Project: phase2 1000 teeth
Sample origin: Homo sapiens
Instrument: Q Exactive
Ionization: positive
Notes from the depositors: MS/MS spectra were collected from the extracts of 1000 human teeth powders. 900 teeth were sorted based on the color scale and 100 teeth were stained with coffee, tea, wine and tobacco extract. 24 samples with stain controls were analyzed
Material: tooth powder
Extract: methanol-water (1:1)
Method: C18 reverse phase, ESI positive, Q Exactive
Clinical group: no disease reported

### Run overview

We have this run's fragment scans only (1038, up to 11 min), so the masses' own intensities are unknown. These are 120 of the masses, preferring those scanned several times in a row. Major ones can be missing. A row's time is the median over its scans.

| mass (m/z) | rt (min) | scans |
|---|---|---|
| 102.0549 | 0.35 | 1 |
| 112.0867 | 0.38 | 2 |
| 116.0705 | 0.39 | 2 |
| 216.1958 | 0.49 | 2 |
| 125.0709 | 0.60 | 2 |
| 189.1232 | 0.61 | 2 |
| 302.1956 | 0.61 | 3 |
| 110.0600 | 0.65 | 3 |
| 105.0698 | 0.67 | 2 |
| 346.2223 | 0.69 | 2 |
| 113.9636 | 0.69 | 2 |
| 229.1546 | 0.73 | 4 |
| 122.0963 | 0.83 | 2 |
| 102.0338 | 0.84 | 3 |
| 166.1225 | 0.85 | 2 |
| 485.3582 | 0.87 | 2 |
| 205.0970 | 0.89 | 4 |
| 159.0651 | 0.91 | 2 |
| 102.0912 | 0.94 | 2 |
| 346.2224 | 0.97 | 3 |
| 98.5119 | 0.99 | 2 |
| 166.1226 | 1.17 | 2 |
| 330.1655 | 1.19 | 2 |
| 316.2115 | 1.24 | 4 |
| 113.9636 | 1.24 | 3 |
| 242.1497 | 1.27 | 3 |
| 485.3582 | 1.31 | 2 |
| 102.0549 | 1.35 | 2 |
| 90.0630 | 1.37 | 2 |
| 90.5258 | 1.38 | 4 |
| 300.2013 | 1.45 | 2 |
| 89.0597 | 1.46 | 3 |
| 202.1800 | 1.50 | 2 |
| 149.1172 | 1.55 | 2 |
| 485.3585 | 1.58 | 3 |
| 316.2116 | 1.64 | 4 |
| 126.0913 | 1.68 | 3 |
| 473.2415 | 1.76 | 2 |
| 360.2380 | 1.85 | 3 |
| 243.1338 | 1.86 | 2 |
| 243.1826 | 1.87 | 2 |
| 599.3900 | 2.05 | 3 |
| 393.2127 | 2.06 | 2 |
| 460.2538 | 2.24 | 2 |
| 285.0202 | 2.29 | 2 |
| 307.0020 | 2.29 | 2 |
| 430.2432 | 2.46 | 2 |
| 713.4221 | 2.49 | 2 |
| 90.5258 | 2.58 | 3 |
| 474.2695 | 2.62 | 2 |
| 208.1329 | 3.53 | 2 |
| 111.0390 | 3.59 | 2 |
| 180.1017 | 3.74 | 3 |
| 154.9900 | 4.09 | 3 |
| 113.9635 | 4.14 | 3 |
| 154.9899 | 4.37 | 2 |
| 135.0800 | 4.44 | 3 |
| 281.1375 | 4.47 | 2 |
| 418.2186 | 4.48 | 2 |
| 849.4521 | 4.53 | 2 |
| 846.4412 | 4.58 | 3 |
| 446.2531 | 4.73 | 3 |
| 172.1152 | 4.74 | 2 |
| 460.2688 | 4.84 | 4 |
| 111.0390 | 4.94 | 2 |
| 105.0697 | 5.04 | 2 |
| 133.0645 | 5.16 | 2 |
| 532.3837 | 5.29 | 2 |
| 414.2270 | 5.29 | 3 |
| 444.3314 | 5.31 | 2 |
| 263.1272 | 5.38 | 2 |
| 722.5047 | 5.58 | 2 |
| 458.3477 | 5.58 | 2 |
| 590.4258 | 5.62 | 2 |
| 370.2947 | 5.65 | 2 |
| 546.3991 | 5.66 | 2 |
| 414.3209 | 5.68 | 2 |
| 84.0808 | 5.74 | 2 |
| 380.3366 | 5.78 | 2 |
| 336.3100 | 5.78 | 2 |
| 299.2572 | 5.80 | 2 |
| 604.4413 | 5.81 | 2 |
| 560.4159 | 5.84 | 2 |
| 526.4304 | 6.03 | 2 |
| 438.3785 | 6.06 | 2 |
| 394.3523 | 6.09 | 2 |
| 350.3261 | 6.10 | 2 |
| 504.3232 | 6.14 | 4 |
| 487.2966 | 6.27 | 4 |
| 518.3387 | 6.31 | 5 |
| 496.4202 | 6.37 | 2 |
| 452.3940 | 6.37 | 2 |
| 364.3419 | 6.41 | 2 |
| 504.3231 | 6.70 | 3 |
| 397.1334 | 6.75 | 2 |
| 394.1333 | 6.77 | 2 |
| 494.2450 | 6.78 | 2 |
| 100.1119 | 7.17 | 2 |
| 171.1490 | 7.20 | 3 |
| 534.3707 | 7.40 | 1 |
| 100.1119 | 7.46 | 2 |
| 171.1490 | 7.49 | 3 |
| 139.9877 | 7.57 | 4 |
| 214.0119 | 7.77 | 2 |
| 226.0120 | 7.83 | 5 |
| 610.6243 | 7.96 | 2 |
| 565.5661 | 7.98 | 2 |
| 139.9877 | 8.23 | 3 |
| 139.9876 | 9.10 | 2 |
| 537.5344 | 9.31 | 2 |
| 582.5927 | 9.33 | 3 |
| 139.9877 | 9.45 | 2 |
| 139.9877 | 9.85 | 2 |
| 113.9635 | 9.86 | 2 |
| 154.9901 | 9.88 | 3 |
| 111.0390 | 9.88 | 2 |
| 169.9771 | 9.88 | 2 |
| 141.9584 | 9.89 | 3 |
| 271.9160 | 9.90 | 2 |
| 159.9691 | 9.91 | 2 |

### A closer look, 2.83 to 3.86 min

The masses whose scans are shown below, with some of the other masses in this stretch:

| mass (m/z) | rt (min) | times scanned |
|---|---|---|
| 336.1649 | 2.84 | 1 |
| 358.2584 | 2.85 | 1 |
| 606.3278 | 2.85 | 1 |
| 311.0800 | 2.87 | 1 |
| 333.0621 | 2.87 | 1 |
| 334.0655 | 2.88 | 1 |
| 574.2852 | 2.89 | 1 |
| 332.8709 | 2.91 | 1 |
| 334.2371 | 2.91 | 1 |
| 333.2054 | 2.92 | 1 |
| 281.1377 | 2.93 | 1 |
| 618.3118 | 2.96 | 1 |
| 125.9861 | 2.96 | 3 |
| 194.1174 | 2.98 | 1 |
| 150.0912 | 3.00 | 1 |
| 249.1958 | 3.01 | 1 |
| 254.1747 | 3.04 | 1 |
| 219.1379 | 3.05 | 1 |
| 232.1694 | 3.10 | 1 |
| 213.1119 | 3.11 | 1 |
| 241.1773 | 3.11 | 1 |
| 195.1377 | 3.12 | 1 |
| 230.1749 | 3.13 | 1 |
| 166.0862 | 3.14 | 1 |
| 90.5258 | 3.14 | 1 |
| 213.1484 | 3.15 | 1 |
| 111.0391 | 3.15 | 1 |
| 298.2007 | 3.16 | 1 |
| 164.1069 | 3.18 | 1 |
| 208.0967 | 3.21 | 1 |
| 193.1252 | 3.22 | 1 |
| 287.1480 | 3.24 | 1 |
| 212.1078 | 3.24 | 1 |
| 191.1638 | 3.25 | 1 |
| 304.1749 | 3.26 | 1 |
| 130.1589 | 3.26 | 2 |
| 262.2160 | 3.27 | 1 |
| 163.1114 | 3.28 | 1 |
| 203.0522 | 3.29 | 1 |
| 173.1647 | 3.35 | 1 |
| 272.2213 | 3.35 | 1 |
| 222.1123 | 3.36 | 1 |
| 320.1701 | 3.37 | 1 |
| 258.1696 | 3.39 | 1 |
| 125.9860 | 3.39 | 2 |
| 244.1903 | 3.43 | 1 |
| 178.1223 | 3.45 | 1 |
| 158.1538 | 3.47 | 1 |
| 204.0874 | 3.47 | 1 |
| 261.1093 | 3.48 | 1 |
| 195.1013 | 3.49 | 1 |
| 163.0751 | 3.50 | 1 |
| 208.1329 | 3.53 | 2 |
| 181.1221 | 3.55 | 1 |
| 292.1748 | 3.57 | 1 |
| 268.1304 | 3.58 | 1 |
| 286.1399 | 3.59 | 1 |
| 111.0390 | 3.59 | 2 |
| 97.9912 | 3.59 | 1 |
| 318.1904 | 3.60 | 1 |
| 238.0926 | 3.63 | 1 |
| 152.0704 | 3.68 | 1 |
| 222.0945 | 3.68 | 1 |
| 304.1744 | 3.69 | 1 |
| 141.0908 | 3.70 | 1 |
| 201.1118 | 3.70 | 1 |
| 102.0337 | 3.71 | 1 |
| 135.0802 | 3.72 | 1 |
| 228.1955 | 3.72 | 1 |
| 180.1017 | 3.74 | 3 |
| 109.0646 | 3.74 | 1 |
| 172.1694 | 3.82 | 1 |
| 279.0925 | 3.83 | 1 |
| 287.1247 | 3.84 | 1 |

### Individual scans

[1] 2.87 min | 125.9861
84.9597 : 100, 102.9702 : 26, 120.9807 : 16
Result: Probably not a sample metabolite as such: calcium adduct ion, CaC3H4NO2+.

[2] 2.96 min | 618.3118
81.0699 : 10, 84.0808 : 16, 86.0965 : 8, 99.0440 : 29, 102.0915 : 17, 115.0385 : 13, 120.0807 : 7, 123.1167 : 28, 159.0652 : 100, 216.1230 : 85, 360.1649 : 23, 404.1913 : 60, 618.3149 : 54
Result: Tentative formulas, best first: C29H48NO13+, score 0.80. Under C29H48NO13+: assigned ions: 404.1913 C18H30NO9+, 360.1649 C16H26NO8+, 216.1230 C10H18NO4+, 159.0652 C7H11O4+, 123.1167 C9H15+, 115.0385 C5H7O3+, 99.0440 C5H7O2+, 81.0699 C6H9+.

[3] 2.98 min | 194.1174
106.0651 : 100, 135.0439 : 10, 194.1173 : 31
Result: C11H16NO2+; most likely C11H15NO2 as [M+H]+. No structure assigned.
Candidates for C11H15NO2 [M+H]+, with the chance of each: ethyl 3-anilinopropanoate, CCOC(=O)CCNc1ccccc1: 10%; ethyl 3-(4-aminophenyl)propanoate, CCOC(=O)CCc1ccc(N)cc1: 3%; other: 87%
Peak assignments: 106.0651 C7H8N+ (loss of C4H8O2); 135.0439 C8H7O2+ (loss of C3H9N); 194.1173 C11H16NO2+ (precursor)

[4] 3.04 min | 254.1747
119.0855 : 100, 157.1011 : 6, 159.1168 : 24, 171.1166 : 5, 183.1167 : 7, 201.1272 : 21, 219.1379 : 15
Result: C14H24NO3+; most likely C14H20O3 as [M+NH4]+. No structure assigned.
Peak assignments: 119.0855 C9H11+ (loss of C5H13NO3); 157.1011 C12H13+; 159.1168 C12H15+; 171.1166 C13H15+; 183.1167 C14H15+; 201.1272 C14H17O+ (loss of 2 H2O + NH3); 219.1379 C14H19O2+ (loss of H2O + NH3)

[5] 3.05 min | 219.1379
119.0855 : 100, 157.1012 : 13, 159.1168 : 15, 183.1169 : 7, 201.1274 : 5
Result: Comes out with scan 4, and the two masses fit one molecule, C14H20O3, as [M+NH4]+ there and [M+H-H2O]+ here. So this ion is probably C14H19O2+.
Peak assignments: 119.0855 C9H11+ (loss of C5H8O2); 157.1012 C12H13+ (loss of C2H6O2); 159.1168 C12H15+ (loss of C2H4O2); 183.1169 C14H15+ (loss of 2 H2O); 201.1274 C14H17O+ (loss of H2O)

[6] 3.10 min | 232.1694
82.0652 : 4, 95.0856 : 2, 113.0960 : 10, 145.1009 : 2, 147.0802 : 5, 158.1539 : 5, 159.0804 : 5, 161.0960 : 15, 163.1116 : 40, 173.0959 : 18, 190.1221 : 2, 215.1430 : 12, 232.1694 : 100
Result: Composition C15H22NO+; not identified further.
Peak assignments: 82.0652 C5H8N+ (loss of C10H14O); 95.0856 C7H11+ (loss of C8H11NO); 113.0960 C7H13O+ (loss of C8H9N); 145.1009 C11H13+ (loss of C4H9NO); 147.0802 C10H11O+ (loss of C5H11N); 159.0804 C11H11O+ (loss of C4H11N); 161.0960 C11H13O+ (loss of C4H9N); 163.1116 C11H15O+ (loss of C4H7N); 173.0959 C12H13O+ (loss of C3H9N); 190.1221 C12H16NO+ (loss of C3H6); 215.1430 C15H19O+ (loss of NH3); 232.1694 C15H22NO+ (precursor)

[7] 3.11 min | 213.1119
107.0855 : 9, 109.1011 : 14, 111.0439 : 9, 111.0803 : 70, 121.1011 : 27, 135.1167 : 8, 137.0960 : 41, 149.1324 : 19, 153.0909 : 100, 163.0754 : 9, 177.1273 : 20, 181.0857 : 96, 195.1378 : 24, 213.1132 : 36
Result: C11H17O4+; most likely C11H16O4 as [M+H]+. No structure assigned.
Peak assignments: 107.0855 C8H11+ (loss of C3H6O4); 109.1011 C8H13+ (loss of C3H4O4); 111.0439 C6H7O2+ (loss of C5H10O2); 111.0803 C7H11O+ (loss of C4H6O3); 121.1011 C9H13+ (loss of C2H4O4); 135.1167 C10H15+ (loss of CH2O4); 137.0960 C9H13O+ (loss of C2H4O3); 153.0909 C9H13O2+ (loss of C2H4O2); 163.0754 C10H11O2+; 181.0857 C10H13O3+ (loss of CH4O); 213.1132 C11H17O4+ (precursor)

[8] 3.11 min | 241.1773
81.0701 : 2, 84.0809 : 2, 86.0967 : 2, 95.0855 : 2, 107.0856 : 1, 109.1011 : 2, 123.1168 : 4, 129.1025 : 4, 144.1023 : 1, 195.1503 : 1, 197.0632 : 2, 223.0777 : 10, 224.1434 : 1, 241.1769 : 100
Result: Not annotated.

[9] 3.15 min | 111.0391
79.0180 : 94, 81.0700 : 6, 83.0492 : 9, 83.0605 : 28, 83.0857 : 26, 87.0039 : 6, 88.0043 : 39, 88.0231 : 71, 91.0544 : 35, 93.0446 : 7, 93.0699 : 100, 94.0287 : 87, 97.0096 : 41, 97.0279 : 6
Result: Unknown.

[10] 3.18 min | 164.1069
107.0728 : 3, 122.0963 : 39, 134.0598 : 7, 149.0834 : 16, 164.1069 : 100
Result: [M+H]+ of C10H13NO, probably 1-[4-(dimethylamino)phenyl]ethanone, CC(=O)c1ccc(N(C)C)cc1.
Candidates for C10H13NO [M+H]+, with the chance of each: 1-[4-(dimethylamino)phenyl]ethanone, CC(=O)c1ccc(N(C)C)cc1: 72%; 1-[3-(dimethylamino)phenyl]ethanone, CC(=O)c1cccc(N(C)C)c1: 6%; other: 22%
Peak assignments: 122.0963 C8H12N+ (loss of C2H2O); 134.0598 C8H8NO+ (loss of C2H6); 149.0834 C9H11NO+•; 164.1069 C10H14NO+ (precursor)

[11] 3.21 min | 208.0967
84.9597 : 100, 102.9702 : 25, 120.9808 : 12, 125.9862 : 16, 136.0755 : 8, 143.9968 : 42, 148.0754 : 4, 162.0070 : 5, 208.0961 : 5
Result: Probably not a sample metabolite as such: calcium adduct ion, CaC5H18N3O3+.

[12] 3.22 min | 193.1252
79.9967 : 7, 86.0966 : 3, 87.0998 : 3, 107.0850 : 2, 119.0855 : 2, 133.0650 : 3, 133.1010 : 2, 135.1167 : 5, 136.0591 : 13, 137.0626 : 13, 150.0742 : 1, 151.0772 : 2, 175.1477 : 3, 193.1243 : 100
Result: Precursor loses C3H6 to 151.0772, C4H8 to 137.0626.

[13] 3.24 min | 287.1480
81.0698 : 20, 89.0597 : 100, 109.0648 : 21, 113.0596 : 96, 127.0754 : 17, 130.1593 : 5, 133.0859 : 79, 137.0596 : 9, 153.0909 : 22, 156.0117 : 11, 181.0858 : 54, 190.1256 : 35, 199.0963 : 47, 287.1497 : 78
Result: Tentative formulas, best first: C14H23O6+, score 0.69. The first would be C14H22O6 as [M+H]+. Under C14H23O6+: fragment formulas: 199.0963 C10H15O4+, 181.0858 C10H13O3+, 153.0909 C9H13O2+, 137.0596 C8H9O2+, 133.0859 C6H13O3+, 127.0754 C7H11O2+, 113.0596 C6H9O2+, 109.0648 C7H9O+, 89.0597 C4H9O2+, 81.0698 C6H9+.

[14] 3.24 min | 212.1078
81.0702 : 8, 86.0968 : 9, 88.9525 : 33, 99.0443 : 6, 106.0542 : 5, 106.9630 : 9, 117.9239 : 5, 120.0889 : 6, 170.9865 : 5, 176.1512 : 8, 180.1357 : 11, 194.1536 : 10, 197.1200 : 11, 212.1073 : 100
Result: Composition C9H19NNaOS+; not identified further. This ion alone may not settle the call.

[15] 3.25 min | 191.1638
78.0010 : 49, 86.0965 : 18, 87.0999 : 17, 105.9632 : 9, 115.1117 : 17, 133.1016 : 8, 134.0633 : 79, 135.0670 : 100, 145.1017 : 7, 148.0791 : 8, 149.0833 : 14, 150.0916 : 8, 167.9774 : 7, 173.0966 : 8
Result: By mass alone: 115.1117 C7H15O+.

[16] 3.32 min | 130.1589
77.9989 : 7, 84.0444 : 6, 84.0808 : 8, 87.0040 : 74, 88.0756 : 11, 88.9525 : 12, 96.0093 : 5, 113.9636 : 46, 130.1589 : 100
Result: Composition C8H20N+; not identified further. Possibly formed in the source. Some main peaks are unassigned, so the spectrum may be mixed.

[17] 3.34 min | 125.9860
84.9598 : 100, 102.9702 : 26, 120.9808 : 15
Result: Probably not a sample metabolite as such: calcium adduct ion, CaC3H4NO2+.

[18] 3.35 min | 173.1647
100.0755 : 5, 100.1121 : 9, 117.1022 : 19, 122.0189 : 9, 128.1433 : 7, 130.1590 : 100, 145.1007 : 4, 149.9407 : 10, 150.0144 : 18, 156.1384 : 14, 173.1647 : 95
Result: [M+H]+ of C9H20N2O; best candidate, uncertain: 1,1-dibutylurea, CCCCN(CCCC)C(N)=O.
Candidates for C9H20N2O [M+H]+, with the chance of each: 1,1-dibutylurea, CCCCN(CCCC)C(N)=O: 53%; other: 47%
Peak assignments: 100.0755 C5H10NO+ (loss of C4H11N); 100.1121 C6H14N+ (loss of C3H7NO); 117.1022 C5H13N2O+ (loss of C4H8); 128.1433 C8H18N+ (loss of CH3NO); 130.1590 C8H20N+ (loss of HNCO); 156.1384 C9H18NO+ (loss of NH3); 173.1647 C9H21N2O+ (precursor)

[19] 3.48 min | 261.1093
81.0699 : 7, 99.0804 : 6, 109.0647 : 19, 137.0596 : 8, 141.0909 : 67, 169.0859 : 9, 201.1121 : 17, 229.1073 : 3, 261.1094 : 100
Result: C13H18NaO4+; most likely C13H18O4 as [M+Na]+. No structure assigned. This ion alone may not settle the call.
Peak assignments: 81.0699 C6H9+ (loss of C7H9NaO4); 99.0804 C6H11O+ (loss of C7H7NaO3); 109.0647 C7H9O+ (loss of C6H9NaO3); 137.0596 C8H9O2+ (loss of C5H9NaO2); 141.0909 C8H13O2+ (loss of C5H5NaO2); 169.0859 C9H13O3+ (loss of C4H5NaO); 201.1121 C10H17O4+ (loss of C3HNa); 261.1094 C13H18NaO4+ (precursor)

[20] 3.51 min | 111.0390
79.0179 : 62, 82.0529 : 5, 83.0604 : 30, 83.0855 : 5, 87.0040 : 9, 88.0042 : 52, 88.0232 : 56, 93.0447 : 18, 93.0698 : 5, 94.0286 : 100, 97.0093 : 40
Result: Unassigned.

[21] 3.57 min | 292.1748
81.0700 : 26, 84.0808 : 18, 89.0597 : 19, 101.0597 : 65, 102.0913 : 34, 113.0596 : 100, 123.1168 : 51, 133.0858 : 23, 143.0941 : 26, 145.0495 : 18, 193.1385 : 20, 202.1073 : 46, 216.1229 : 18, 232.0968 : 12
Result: Ion formula probably C13H26NO6+. A better scan would help confirm this.
Peak assignments: 81.0700 C6H9+; 84.0808 C5H10N+; 89.0597 C4H9O2+; 101.0597 C5H9O2+ (loss of C8H17NO4); 102.0913 C5H12NO+ (loss of C8H14O5); 113.0596 C6H9O2+ (loss of C7H17NO4); 123.1168 C9H15+ (loss of C4H11NO6); 133.0858 C6H13O3+ (loss of C7H13NO3); 145.0495 C6H9O4+ (loss of C7H17NO2); 202.1073 C9H16NO4+ (loss of C4H10O2); 216.1229 C10H18NO4+ (loss of C3H8O2)

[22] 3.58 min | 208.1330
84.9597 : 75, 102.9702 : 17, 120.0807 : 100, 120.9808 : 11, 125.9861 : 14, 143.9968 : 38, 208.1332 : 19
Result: Ion formula probably C12H18NO2+. Some main peaks are unassigned, so the spectrum may be mixed.

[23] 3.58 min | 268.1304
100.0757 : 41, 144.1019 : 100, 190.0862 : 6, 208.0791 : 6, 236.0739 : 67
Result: By mass alone: 144.1019 C7H14NO2+, 100.0757 C5H10NO+.

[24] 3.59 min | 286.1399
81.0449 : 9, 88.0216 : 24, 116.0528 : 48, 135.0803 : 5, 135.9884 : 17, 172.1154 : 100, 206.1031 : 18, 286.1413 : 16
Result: C13H24N3S2+; most likely C13H23N3S2 as [M+H]+. No structure assigned.
Candidates for C13H23N3S2 [M+H]+, with the chance of each: CCCCN(CCCC)C(=S)SCc1cnc[nH]1 (in silico): 11%; CCCCN(CCCC)C(=S)SCc1ncc[nH]1 (in silico): 3%; other: 86%
Peak assignments: 81.0449 C4H5N2+; 88.0216 C3H6NS+ (loss of C10H18N2S); 116.0528 C5H10NS+ (loss of C8H14N2S); 172.1154 C9H18NS+ (loss of C4H6N2S); 206.1031 C9H20NS2+ (loss of C4H4N2); 286.1413 C13H24N3S2+ (precursor)

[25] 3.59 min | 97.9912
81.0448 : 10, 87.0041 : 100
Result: Probably not a sample metabolite as such: magnesium adduct ion, MgC2H4NS+. A better scan would help confirm this.

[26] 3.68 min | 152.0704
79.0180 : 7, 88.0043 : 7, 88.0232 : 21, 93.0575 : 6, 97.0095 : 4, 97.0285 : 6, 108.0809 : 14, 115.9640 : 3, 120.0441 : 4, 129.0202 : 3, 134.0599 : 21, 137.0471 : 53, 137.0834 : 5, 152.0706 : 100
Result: Composition C8H10NO2+; not identified further. Possibly formed in the source.
Peak assignments: 79.0180 C5H3O+ (loss of C3H7NO); 93.0575 C6H7N+•; 97.0285 C5H5O2+ (loss of C3H5N); 108.0809 C7H10N+ (loss of CO2); 120.0441 C7H6NO+ (loss of CH4O); 134.0599 C8H8NO+ (loss of H2O); 137.0471 C7H7NO2+•; 152.0706 C8H10NO2+ (precursor)

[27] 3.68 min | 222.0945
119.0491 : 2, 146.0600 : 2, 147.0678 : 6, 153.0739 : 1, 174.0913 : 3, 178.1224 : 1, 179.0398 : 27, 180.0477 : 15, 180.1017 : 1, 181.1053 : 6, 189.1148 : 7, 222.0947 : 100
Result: C12H16NOS+; most likely C12H15NOS as [M+H]+. No structure assigned.
Peak assignments: 119.0491 C8H7O+ (loss of C4H9NS); 146.0600 C9H8NO+ (loss of C3H8S); 147.0678 C9H9NO+•; 153.0739 C9H13S+ (loss of C3H3NO); 174.0913 C11H12NO+ (loss of CH4S); 178.1224 C11H16NO+ (loss of CS); 179.0398 C9H9NOS+•; 180.0477 C9H10NOS+ (loss of C3H6); 189.1148 C12H15NO+•; 222.0947 C12H16NOS+ (precursor)

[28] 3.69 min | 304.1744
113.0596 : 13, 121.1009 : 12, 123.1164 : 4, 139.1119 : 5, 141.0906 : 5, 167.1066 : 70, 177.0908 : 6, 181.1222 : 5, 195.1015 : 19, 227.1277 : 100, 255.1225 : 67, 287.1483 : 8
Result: Composition C14H26NO6+; not identified further.
Peak assignments: 113.0596 C6H9O2+ (loss of C8H17NO4); 121.1009 C9H13+ (loss of C5H13NO6); 123.1164 C9H15+ (loss of C5H11NO6); 139.1119 C9H15O+ (loss of C5H11NO5); 141.0906 C8H13O2+ (loss of C6H13NO4); 167.1066 C10H15O2+ (loss of C4H11NO4); 177.0908 C11H13O2+; 181.1222 C11H17O2+ (loss of C3H9NO4); 195.1015 C11H15O3+; 227.1277 C12H19O4+ (loss of C2H7NO2); 255.1225 C13H19O5+; 287.1483 C14H23O6+ (loss of NH3)

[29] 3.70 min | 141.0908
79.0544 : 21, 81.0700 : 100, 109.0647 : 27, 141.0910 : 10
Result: Composition C8H13O2+; not identified further.
Peak assignments: 79.0544 C6H7+ (loss of C2H6O2); 81.0700 C6H9+ (loss of C2H4O2); 109.0647 C7H9O+ (loss of CH4O); 141.0910 C8H13O2+ (precursor)

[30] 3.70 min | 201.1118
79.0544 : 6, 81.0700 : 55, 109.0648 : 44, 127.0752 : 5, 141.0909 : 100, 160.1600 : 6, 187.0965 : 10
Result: Composition C10H17O4+; not identified further.
Peak assignments: 79.0544 C6H7+ (loss of C4H10O4); 81.0700 C6H9+ (loss of C4H8O4); 109.0648 C7H9O+ (loss of C3H8O3); 127.0752 C7H11O2+ (loss of C3H6O2); 141.0909 C8H13O2+ (loss of C2H4O2); 187.0965 C9H15O4+ (loss of CH2)

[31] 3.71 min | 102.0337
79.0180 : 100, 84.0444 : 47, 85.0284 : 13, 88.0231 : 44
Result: Composition C7H4N+; not identified further. This ion alone may not settle the call. Some main peaks are unassigned, so the spectrum may be mixed.

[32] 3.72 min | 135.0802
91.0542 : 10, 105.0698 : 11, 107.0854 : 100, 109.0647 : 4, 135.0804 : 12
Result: Composition C9H11O+; not identified further. Class: Benzene and substituted derivatives.
Peak assignments: 91.0542 C7H7+ (loss of C2H4O); 105.0698 C8H9+ (loss of CH2O); 107.0854 C8H11+ (loss of CO); 109.0647 C7H9O+ (loss of C2H2); 135.0804 C9H11O+ (precursor)

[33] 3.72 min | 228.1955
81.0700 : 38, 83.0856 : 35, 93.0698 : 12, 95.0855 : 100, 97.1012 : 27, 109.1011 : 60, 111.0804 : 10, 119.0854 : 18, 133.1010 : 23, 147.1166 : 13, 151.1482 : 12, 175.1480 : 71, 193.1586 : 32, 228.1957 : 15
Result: Composition C13H26NO2+; not identified further.
Peak assignments: 81.0700 C6H9+ (loss of C7H17NO2); 83.0856 C6H11+ (loss of C7H15NO2); 93.0698 C7H9+; 95.0855 C7H11+ (loss of C6H15NO2); 97.1012 C7H13+ (loss of C6H13NO2); 109.1011 C8H13+ (loss of C5H13NO2); 111.0804 C7H11O+ (loss of C6H15NO); 119.0854 C9H11+; 133.1010 C10H13+; 147.1166 C11H15+; 151.1482 C11H19+ (loss of C2H7NO2); 175.1480 C13H19+ (loss of 2 H2O + NH3); 193.1586 C13H21O+ (loss of H2O + NH3); 228.1957 C13H26NO2+ (precursor)

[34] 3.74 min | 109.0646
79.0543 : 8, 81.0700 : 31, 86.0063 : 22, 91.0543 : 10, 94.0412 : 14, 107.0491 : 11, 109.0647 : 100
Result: C7H9O+; most likely C7H8O as [M+H]+. No structure assigned.
Candidates for C7H8O [M+H]+, with the chance of each: O-Cresol, Cc1ccccc1O: 11%; p-cresol, Cc1ccc(O)cc1: 6%; Cc1cccc(O)c1: 4%; other: 79%
Peak assignments: 79.0543 C6H7+ (loss of CH2O); 81.0700 C6H9+ (loss of CO); 91.0543 C7H7+ (loss of H2O); 94.0412 C6H6O+•; 109.0647 C7H9O+ (precursor)

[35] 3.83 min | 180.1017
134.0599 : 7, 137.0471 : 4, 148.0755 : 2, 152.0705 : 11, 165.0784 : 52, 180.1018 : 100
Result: [M+H]+ of C10H13NO2; best candidate, uncertain: ethyl 4-(methylamino)benzoate, CCOC(=O)c1ccc(NC)cc1. Class: Benzene and substituted derivatives.
Candidates for C10H13NO2 [M+H]+, with the chance of each: ethyl 4-(methylamino)benzoate, CCOC(=O)c1ccc(NC)cc1: 62%; methyl 4-(dimethylamino)benzoate, COC(=O)c1ccc(N(C)C)cc1: 4%; other: 34%
Peak assignments: 134.0599 C8H8NO+ (loss of C2H6O); 148.0755 C9H10NO+ (loss of CH4O); 152.0705 C8H10NO2+ (loss of C2H4); 165.0784 C9H11NO2+•; 180.1018 C10H14NO2+ (precursor)

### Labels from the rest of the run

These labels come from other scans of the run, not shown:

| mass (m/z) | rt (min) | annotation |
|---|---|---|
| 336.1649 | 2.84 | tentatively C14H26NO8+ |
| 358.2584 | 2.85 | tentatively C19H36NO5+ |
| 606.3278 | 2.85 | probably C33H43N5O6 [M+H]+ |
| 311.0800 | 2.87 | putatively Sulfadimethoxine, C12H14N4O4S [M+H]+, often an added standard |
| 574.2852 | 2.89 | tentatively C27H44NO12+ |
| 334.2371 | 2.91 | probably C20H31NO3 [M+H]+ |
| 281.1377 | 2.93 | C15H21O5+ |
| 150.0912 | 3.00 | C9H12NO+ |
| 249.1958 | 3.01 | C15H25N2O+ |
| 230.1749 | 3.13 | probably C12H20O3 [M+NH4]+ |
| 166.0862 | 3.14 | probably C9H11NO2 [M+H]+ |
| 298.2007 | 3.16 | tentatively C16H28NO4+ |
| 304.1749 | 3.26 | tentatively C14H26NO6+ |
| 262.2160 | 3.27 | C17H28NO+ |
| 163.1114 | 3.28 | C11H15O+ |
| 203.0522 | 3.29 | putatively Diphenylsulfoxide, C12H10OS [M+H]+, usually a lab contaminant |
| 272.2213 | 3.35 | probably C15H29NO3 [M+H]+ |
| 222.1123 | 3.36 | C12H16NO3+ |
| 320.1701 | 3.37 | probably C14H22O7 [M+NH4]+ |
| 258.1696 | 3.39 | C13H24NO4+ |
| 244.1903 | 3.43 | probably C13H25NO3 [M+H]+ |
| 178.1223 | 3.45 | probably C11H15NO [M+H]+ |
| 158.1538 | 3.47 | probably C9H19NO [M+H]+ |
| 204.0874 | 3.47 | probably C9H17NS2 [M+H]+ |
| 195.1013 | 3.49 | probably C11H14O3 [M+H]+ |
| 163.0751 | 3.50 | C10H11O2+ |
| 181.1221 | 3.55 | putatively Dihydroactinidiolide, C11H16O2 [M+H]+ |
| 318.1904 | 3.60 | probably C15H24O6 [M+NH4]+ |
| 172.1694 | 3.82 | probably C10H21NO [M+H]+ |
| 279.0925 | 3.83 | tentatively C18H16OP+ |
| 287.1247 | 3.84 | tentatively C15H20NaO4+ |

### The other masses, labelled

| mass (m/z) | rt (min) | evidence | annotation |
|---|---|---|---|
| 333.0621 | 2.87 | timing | probably [M+Na]+ of the molecule that gives 311.0800 (putatively Sulfadimethoxine), often an added standard |
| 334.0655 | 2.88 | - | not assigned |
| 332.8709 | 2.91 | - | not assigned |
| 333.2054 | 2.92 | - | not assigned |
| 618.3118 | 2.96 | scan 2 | not assigned |
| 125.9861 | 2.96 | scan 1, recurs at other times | probably a calcium adduct ion (perhaps background, or a peak's tail) |
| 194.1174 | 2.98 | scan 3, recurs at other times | probably C11H15NO2 [M+H]+ (perhaps background, or a peak's tail) |
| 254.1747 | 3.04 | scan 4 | probably C14H20O3 [M+NH4]+ |
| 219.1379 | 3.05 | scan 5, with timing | probably [M+H-H2O]+ of the molecule that gives 254.1747 (C14H20O3) |
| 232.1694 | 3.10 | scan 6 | C15H22NO+ |
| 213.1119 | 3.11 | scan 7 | probably C11H16O4 [M+H]+ |
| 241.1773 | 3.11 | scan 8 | not assigned |
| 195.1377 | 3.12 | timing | probably [M+H-H2O]+ of the molecule that gives 230.1749 (C12H20O3) |
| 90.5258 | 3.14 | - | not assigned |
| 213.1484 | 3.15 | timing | probably [M+H]+ of the molecule that gives 230.1749 (C12H20O3) |
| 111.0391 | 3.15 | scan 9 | not assigned |
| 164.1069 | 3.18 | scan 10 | likely 1-[4-(dimethylamino)phenyl]ethanone, C10H13NO [M+H]+ |
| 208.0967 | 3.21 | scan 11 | probably a calcium adduct ion |
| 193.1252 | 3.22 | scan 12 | not assigned |
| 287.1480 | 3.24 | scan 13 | not assigned |
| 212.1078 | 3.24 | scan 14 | probably C9H19NNaOS+ |
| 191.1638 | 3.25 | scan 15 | not assigned |
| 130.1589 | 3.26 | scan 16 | probably C8H20N+ (the spectrum may be mixed) |
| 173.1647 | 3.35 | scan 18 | tentatively 1,1-dibutylurea, C9H20N2O [M+H]+ |
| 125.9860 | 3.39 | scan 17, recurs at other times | probably a calcium adduct ion (perhaps background, or a peak's tail) |
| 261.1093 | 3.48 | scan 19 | probably C13H18O4 [M+Na]+ |
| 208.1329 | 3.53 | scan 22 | tentatively C12H18NO2+ (the spectrum may be mixed) |
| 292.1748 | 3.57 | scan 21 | tentatively C13H26NO6+ |
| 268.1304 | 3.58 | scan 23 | not assigned |
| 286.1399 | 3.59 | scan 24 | probably C13H23N3S2 [M+H]+ |
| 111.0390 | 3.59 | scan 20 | not assigned |
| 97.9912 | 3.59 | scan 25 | probably a magnesium adduct ion |
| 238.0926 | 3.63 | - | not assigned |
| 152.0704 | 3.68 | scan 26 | C8H10NO2+ |
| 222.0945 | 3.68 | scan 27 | probably C12H15NOS [M+H]+ |
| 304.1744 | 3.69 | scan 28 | C14H26NO6+ |
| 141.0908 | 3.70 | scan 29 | C8H13O2+ |
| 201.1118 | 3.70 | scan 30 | C10H17O4+ |
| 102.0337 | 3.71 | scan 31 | probably C7H4N+ (the spectrum may be mixed) |
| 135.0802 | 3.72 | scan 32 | C9H11O+ |
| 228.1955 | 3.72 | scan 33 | C13H26NO2+ |
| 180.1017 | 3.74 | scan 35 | tentatively ethyl 4-(methylamino)benzoate, C10H13NO2 [M+H]+ |
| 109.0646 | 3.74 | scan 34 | probably C7H8O [M+H]+ |

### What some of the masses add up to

- At 2.87 min, 2 masses probably come from one molecule, putatively Sulfadimethoxine (C12H14N4O4S), often an added standard: 311.0800 [M+H]+ and 333.0621 [M+Na]+.
- At 3.04 min, 2 masses probably come from one molecule, C14H20O3: 254.1747 [M+NH4]+ and 219.1379 [M+H-H2O]+.
- At 3.13 min, 3 masses probably come from one molecule, C12H20O3: 230.1749 [M+NH4]+, 213.1484 [M+H]+ and 195.1377 [M+H-H2O]+.